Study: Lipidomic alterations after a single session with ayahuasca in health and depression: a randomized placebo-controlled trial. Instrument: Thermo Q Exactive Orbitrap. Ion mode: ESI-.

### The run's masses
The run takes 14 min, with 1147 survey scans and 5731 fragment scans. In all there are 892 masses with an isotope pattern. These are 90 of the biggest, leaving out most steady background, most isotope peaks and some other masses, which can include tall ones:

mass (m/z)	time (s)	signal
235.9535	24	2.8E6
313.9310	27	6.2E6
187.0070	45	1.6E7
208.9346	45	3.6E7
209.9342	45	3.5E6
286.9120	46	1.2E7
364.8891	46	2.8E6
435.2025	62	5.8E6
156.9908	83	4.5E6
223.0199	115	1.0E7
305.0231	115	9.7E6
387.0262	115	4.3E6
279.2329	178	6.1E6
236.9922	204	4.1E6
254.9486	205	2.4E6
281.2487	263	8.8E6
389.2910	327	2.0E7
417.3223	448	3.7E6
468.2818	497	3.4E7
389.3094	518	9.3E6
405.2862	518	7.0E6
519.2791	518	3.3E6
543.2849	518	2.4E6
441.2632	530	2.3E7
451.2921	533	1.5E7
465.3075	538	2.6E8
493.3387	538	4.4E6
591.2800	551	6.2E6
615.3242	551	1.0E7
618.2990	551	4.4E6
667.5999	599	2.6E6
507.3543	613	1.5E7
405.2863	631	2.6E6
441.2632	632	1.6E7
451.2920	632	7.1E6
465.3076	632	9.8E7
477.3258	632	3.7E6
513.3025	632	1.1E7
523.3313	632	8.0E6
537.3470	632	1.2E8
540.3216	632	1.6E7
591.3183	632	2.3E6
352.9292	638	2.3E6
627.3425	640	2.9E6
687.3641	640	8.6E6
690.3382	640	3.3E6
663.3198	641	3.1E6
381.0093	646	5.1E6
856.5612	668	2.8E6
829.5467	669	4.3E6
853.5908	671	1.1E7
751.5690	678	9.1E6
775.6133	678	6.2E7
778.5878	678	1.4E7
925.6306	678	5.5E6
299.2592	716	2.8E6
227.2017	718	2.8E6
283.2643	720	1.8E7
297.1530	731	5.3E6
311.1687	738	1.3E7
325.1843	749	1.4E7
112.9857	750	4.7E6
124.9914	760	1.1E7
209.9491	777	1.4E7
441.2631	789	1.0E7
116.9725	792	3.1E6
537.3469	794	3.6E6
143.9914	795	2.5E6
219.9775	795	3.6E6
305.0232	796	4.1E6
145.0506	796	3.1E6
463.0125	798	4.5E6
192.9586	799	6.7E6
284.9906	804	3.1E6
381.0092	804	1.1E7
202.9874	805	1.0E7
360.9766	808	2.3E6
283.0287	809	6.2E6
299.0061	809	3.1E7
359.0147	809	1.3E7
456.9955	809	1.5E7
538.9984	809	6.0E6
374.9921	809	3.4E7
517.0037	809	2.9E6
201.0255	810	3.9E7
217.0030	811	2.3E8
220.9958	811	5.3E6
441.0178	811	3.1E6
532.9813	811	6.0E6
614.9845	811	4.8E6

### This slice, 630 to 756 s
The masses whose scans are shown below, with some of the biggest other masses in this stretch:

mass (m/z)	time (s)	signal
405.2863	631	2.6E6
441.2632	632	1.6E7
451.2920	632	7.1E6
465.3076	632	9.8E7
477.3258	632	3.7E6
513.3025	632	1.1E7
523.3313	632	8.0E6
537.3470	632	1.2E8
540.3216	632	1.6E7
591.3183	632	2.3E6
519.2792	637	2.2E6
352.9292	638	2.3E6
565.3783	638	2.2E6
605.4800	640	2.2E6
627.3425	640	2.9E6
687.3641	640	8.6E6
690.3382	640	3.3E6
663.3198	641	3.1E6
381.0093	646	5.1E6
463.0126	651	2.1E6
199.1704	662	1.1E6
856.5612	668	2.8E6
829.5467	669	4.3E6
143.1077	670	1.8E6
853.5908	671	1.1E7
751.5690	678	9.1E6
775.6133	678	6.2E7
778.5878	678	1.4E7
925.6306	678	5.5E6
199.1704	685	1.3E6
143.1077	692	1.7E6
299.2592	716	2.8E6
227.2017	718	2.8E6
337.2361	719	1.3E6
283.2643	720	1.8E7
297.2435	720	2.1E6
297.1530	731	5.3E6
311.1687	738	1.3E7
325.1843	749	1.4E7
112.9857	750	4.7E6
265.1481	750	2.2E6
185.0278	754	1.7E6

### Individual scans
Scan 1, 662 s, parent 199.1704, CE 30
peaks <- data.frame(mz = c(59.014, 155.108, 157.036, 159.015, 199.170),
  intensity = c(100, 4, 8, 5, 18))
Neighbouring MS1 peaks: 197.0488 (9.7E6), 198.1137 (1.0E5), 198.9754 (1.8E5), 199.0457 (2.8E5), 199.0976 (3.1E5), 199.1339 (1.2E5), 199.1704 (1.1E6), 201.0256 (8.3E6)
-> Likely formula C12H24O2 ([M-H]-, ion C12H23O2-).
Fragment ions:
  59.014 C2H3O2- (loss of C10H20)
  199.170 C12H23O2- (precursor)
Possible structures for C12H24O2 [M-H]- (probability):
  Decyl acetate, CCCCCCCCCCOC(C)=O (0.30)
  Methyl undecanoate, CCCCCCCCCCC(=O)OC (0.05)
  Ethyl decanoate, CCCCCCCCCC(=O)OCC (0.04)
  Octyl isobutyrate, CCCCCCCCOC(=O)C(C)C (0.03)
  something else (0.58)

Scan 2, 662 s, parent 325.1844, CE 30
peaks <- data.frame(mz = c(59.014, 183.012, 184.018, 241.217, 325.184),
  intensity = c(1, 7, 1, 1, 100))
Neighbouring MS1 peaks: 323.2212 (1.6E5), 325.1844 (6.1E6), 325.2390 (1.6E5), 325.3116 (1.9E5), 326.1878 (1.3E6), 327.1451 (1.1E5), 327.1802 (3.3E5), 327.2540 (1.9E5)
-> Likely formula C18H30O3S ([M-H]-, ion C18H29O3S-).
Fragment ions:
  59.014 C2H3O2-
  183.012 C8H7O3S- (loss of C10H22)
  325.184 C18H29O3S- (precursor)
Possible structures for C18H30O3S [M-H]- (probability):
  4-dodecan-3-ylbenzenesulfonic acid, CCCCCCCCCC(CC)c1ccc(S(=O)(=O)O)cc1 (0.17)
  4-dodecan-2-ylbenzenesulfonic acid, CCCCCCCCCCC(C)c1ccc(S(=O)(=O)O)cc1 (0.11)
  Dodecylbenzenesulfonic acid, CCCCCCCCCCCCc1ccc(S(=O)(=O)O)cc1 (0.11)
  4-dodecan-4-ylbenzenesulfonic acid, CCCCCCCCC(CCC)c1ccc(S(=O)(=O)O)cc1 (0.04)
  4-dodecan-5-ylbenzenesulfonic acid, CCCCCCCC(CCCC)c1ccc(S(=O)(=O)O)cc1 (0.03)
  something else (0.54)

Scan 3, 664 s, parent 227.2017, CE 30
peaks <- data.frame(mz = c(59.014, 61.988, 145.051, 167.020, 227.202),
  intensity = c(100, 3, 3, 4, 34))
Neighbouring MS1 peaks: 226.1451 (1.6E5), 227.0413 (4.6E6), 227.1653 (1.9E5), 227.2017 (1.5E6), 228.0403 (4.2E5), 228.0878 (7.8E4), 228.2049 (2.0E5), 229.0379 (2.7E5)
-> Likely formula C14H28O2 ([M-H]-, ion C14H27O2-).
Fragment ions:
  59.014 C2H3O2- (loss of C12H24)
  227.202 C14H27O2- (precursor)
Possible structures for C14H28O2 [M-H]- (probability):
  Dodecyl acetate, CCCCCCCCCCCCOC(C)=O (0.45)
  something else (0.55)

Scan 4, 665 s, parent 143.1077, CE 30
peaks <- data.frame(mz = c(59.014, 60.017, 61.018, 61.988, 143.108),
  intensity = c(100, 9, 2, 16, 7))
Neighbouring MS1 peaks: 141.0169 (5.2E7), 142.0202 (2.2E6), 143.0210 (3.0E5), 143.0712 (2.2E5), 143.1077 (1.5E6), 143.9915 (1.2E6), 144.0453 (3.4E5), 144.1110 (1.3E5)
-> The ion is C8H15O2-.
Fragment ions:
  59.014 C2H3O2- (loss of C6H12)
  143.108 C8H15O2- (precursor)

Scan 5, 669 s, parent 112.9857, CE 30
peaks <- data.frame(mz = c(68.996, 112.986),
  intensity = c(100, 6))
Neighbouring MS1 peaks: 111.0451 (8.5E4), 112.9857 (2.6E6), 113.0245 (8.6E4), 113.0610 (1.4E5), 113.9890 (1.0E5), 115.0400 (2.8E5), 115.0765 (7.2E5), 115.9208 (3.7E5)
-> Likely formula C2HF3O2 ([M-H]-, ion C2F3O2-). Class: Carboxylic acids and derivatives.
Fragment ions:
  68.996 CF3- (loss of CO2)
  112.986 C2F3O2- (precursor)
Possible structures for C2HF3O2 [M-H]- (probability):
  Trifluoroacetic acid, O=C(O)C(F)(F)F (0.48)
  2,2-difluoro-2-hydroxyacetyl fluoride, O=C(F)C(O)(F)F (0.10)
  difluoromethyl carbonofluoridate, O=C(F)OC(F)F (0.06)
  something else (0.36)

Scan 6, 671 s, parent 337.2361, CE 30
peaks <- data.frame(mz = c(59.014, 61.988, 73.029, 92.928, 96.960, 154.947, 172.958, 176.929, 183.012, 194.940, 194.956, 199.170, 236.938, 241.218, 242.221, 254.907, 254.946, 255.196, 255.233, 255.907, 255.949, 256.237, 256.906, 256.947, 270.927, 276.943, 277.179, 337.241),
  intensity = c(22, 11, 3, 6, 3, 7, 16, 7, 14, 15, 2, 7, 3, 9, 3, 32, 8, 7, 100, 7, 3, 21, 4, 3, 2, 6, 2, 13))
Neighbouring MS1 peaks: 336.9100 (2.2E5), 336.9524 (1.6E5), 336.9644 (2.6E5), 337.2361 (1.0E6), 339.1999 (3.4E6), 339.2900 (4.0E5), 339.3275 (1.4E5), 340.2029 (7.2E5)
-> The ion is C18H34NaO4-. This ion alone may not settle the call.
Fragment ions:
  59.014 C2H3O2-
  199.170 C12H23O2- (loss of C6H11NaO2)
  241.218 C15H29O2- (loss of C3H5NaO2)
  255.196 C15H27O3- (loss of C3H7NaO)
  255.233 C16H31O2- (loss of C2H3NaO2)

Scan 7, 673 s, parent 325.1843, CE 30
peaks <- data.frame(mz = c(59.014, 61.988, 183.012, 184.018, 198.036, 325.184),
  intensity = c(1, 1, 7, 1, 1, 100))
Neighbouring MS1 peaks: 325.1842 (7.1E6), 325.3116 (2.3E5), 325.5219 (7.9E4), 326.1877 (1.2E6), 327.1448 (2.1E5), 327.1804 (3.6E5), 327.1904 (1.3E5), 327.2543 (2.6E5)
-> The ion is C18H29O3S-. Class: Benzene and substituted derivatives.
Fragment ions:
  59.014 C2H3O2-
  183.012 C8H7O3S- (loss of C10H22)
  325.184 C18H29O3S- (precursor)

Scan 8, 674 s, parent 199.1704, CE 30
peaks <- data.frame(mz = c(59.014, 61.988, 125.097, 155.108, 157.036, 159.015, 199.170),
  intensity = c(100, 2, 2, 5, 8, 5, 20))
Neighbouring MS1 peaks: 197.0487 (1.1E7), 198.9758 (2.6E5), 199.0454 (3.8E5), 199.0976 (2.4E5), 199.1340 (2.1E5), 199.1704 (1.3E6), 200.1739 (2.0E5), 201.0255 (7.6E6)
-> Likely formula C12H24O2 ([M-H]-, ion C12H23O2-).
Fragment ions:
  59.014 C2H3O2- (loss of C10H20)
  155.108 C9H15O2- (loss of C3H8)
  199.170 C12H23O2- (precursor)
Possible structures for C12H24O2 [M-H]- (probability):
  Decyl acetate, CCCCCCCCCCOC(C)=O (0.30)
  Methyl undecanoate, CCCCCCCCCCC(=O)OC (0.05)
  Ethyl decanoate, CCCCCCCCCC(=O)OCC (0.04)
  Octyl isobutyrate, CCCCCCCCOC(=O)C(C)C (0.03)
  something else (0.58)

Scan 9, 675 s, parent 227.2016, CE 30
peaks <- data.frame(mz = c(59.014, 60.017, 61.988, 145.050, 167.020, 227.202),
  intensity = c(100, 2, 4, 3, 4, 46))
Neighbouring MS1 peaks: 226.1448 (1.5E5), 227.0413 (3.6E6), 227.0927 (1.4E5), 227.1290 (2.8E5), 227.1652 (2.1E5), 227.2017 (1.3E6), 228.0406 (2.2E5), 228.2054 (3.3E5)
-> Likely formula C14H28O2 ([M-H]-, ion C14H27O2-).
Fragment ions:
  59.014 C2H3O2- (loss of C12H24)
  227.202 C14H27O2- (precursor)
Possible structures for C14H28O2 [M-H]- (probability):
  Dodecyl acetate, CCCCCCCCCCCCOC(C)=O (0.45)
  something else (0.55)

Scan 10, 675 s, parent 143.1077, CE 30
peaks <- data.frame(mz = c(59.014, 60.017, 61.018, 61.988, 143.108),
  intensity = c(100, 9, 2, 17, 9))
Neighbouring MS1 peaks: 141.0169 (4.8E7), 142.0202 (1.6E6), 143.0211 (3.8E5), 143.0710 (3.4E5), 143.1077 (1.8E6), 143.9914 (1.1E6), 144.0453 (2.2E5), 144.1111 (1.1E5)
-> The ion is C8H15O2-.
Fragment ions:
  59.014 C2H3O2- (loss of C6H12)
  143.108 C8H15O2- (precursor)

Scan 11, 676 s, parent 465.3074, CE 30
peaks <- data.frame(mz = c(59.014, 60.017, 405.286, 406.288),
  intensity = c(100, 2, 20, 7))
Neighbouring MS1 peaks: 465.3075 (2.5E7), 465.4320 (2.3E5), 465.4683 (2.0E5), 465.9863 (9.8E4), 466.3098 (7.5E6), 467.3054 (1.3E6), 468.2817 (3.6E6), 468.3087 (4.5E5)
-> The ion is best explained as C23H45O9-.
Fragment ions:
  59.014 C2H3O2-
  405.286 C21H41O7- (loss of C2H4O2)

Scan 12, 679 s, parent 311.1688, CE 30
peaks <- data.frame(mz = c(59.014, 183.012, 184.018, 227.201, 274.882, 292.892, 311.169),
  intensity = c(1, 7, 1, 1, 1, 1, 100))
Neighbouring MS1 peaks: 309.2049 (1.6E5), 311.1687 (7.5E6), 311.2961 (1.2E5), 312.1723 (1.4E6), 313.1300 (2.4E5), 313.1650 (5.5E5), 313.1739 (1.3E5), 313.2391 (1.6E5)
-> Likely formula C17H28O3S ([M-H]-, ion C17H27O3S-).
Fragment ions:
  59.014 C2H3O2-
  183.012 C8H7O3S- (loss of C9H20)
  311.169 C17H27O3S- (precursor)
Possible structures for C17H28O3S [M-H]- (probability):
  4-undecan-2-ylbenzenesulfonic acid, CCCCCCCCCC(C)c1ccc(S(=O)(=O)O)cc1 (0.08)
  4-undecan-3-ylbenzenesulfonic acid, CCCCCCCCC(CC)c1ccc(S(=O)(=O)O)cc1 (0.06)
  something else (0.86)

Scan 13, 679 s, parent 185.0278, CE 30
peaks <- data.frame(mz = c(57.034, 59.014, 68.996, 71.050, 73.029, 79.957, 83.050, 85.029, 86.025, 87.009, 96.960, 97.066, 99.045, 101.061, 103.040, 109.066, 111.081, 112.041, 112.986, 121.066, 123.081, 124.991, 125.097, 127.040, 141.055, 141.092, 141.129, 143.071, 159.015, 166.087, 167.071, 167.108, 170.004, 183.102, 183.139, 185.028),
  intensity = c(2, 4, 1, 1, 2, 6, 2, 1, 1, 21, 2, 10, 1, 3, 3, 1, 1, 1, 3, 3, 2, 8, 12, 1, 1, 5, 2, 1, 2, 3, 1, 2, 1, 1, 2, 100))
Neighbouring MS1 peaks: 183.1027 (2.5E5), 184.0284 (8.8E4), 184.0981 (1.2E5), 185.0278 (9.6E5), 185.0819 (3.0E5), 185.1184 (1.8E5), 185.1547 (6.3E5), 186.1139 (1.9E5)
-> Likely formula C8H10O3S ([M-H]-, ion C8H9O3S-).
Fragment ions:
  57.034 C3H5O- (loss of C5H4O2S)
  59.014 C2H3O2- (loss of C6H6OS)
  73.029 C3H5O2- (loss of C5H4OS)
  83.050 C5H7O- (loss of C3H2O2S)
  85.029 C4H5O2- (loss of C4H4OS)
  87.009 C3H3O3- (loss of C5H6S)
  97.066 C6H9O- (loss of C2O2S)
  99.045 C5H7O2- (loss of C3H2OS)
  103.040 C4H7O3- (loss of C4H2S)
  109.066 C7H9O- (loss of CO2S)
  121.066 C8H9O- (loss of O2S)
  127.040 C6H7O3- (loss of C2H2S)
  141.055 C7H9O3- (loss of CS)
  185.028 C8H9O3S- (precursor)
Possible structures for C8H10O3S [M-H]- (probability):
  4-ethylphenylsulfonic acid, CCc1ccc(S(=O)(=O)O)cc1 (0.10)
  2,4-Dimethylbenzenesulfonic acid, Cc1ccc(S(=O)(=O)O)c(C)c1 (0.04)
  something else (0.86)

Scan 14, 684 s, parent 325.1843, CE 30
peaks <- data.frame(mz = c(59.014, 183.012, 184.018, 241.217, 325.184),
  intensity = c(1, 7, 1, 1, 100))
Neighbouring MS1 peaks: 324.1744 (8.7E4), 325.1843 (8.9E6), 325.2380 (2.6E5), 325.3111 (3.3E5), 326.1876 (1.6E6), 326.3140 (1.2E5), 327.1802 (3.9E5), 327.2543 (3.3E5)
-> Likely formula C18H30O3S ([M-H]-, ion C18H29O3S-).
Fragment ions:
  59.014 C2H3O2-
  183.012 C8H7O3S- (loss of C10H22)
  325.184 C18H29O3S- (precursor)
Possible structures for C18H30O3S [M-H]- (probability):
  4-dodecan-3-ylbenzenesulfonic acid, CCCCCCCCCC(CC)c1ccc(S(=O)(=O)O)cc1 (0.17)
  4-dodecan-2-ylbenzenesulfonic acid, CCCCCCCCCCC(C)c1ccc(S(=O)(=O)O)cc1 (0.11)
  Dodecylbenzenesulfonic acid, CCCCCCCCCCCCc1ccc(S(=O)(=O)O)cc1 (0.11)
  4-dodecan-4-ylbenzenesulfonic acid, CCCCCCCCC(CCC)c1ccc(S(=O)(=O)O)cc1 (0.04)
  4-dodecan-5-ylbenzenesulfonic acid, CCCCCCCC(CCCC)c1ccc(S(=O)(=O)O)cc1 (0.03)
  something else (0.54)

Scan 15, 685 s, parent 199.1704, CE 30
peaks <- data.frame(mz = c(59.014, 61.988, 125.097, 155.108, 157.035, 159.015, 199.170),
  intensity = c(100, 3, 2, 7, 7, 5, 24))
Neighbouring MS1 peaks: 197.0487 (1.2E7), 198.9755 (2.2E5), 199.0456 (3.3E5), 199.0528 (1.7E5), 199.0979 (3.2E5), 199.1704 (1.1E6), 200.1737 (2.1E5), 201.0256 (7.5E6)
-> Likely formula C12H24O2 ([M-H]-, ion C12H23O2-).
Fragment ions:
  59.014 C2H3O2- (loss of C10H20)
  155.108 C9H15O2- (loss of C3H8)
  199.170 C12H23O2- (precursor)
Possible structures for C12H24O2 [M-H]- (probability):
  Decyl acetate, CCCCCCCCCCOC(C)=O (0.30)
  Methyl undecanoate, CCCCCCCCCCC(=O)OC (0.05)
  Ethyl decanoate, CCCCCCCCCC(=O)OCC (0.04)
  Octyl isobutyrate, CCCCCCCCOC(=O)C(C)C (0.03)
  something else (0.58)

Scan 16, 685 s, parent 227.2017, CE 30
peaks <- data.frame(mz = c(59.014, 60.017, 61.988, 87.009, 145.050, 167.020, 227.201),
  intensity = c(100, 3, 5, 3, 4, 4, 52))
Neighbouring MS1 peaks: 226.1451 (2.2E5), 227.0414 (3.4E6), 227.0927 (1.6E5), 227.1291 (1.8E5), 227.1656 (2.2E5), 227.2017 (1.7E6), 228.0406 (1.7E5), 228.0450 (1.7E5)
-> Likely formula C14H28O2 ([M-H]-, ion C14H27O2-).
Fragment ions:
  59.014 C2H3O2- (loss of C12H24)
  227.201 C14H27O2- (precursor)
Possible structures for C14H28O2 [M-H]- (probability):
  Dodecyl acetate, CCCCCCCCCCCCOC(C)=O (0.45)
  something else (0.55)

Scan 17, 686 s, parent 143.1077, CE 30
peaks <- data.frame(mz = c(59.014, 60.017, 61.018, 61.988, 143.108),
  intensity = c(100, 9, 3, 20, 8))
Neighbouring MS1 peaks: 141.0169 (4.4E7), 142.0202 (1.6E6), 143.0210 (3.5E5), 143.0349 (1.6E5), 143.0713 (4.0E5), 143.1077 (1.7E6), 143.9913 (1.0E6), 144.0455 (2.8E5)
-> The ion is C8H15O2-.
Fragment ions:
  59.014 C2H3O2- (loss of C6H12)
  143.108 C8H15O2- (precursor)

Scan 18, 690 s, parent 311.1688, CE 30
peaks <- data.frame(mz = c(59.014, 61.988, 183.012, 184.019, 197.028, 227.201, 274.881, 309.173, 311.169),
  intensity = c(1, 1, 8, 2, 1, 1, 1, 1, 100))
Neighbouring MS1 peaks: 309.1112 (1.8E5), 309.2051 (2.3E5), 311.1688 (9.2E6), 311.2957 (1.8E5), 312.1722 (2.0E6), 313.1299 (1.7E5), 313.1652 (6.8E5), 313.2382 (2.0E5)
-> Likely formula C17H28O3S ([M-H]-, ion C17H27O3S-).
Fragment ions:
  59.014 C2H3O2-
  183.012 C8H7O3S- (loss of C9H20)
  184.019 C8H8O3S-•
  197.028 C9H9O3S- (loss of C8H18)
  311.169 C17H27O3S- (precursor)
Possible structures for C17H28O3S [M-H]- (probability):
  4-undecan-3-ylbenzenesulfonic acid, CCCCCCCCC(CC)c1ccc(S(=O)(=O)O)cc1 (0.13)
  4-undecan-6-ylbenzenesulfonic acid, CCCCCC(CCCCC)c1ccc(S(=O)(=O)O)cc1 (0.11)
  C11-LAS, CCCCCCC(CCCC)c1ccc(S(=O)(=O)O)cc1 (0.07)
  4-undecan-2-ylbenzenesulfonic acid, CCCCCCCCCC(C)c1ccc(S(=O)(=O)O)cc1 (0.07)
  something else (0.62)

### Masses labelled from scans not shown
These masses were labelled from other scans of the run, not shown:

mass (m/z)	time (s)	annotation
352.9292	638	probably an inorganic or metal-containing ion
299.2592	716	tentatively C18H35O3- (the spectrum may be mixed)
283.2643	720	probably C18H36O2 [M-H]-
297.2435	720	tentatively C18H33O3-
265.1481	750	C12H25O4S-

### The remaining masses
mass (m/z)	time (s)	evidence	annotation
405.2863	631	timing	probably [M-H]- of the molecule that gives 465.3076 (C21H42O7)
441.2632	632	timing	probably [M+Cl]- of the molecule that gives 465.3076 (C21H42O7)
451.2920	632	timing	probably [M+HCOO]- of the molecule that gives 465.3076 (C21H42O7)
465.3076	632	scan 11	C23H45O9-, which with 405.2863, 451.2920, 441.2632 and 519.2792 fits [M+CH3COO]- of C21H42O7
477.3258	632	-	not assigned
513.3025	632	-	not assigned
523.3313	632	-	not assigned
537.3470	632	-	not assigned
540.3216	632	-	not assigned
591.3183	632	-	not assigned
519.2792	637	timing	probably [M+CF3COO]- of the molecule that gives 465.3076 (C21H42O7)
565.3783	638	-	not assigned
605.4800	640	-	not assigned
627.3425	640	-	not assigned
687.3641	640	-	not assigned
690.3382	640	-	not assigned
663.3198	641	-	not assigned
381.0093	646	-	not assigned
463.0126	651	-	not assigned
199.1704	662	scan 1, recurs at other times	probably C12H24O2 [M-H]- (perhaps background, or a peak's tail)
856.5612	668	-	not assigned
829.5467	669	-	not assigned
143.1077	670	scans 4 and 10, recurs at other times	C8H15O2- (perhaps background, or a peak's tail)
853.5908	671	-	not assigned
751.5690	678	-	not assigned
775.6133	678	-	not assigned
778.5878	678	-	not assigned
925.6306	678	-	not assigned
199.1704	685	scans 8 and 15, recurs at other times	probably C12H24O2 [M-H]- (perhaps background, or a peak's tail)
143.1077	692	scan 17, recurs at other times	C8H15O2- (perhaps background, or a peak's tail)
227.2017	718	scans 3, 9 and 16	probably C14H28O2 [M-H]-
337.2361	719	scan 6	probably C18H34NaO4-
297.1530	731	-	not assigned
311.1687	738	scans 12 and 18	probably C17H28O3S [M-H]-
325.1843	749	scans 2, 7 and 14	probably C18H30O3S [M-H]-
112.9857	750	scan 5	probably C2HF3O2 [M-H]-
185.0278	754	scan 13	probably C8H10O3S [M-H]-

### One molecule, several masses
- At 632 s, 5 masses probably come from one molecule, C21H42O7: 465.3076 [M+CH3COO]-, 405.2863 [M-H]-, 451.2920 [M+HCOO]-, 441.2632 [M+Cl]- and 519.2792 [M+CF3COO]-.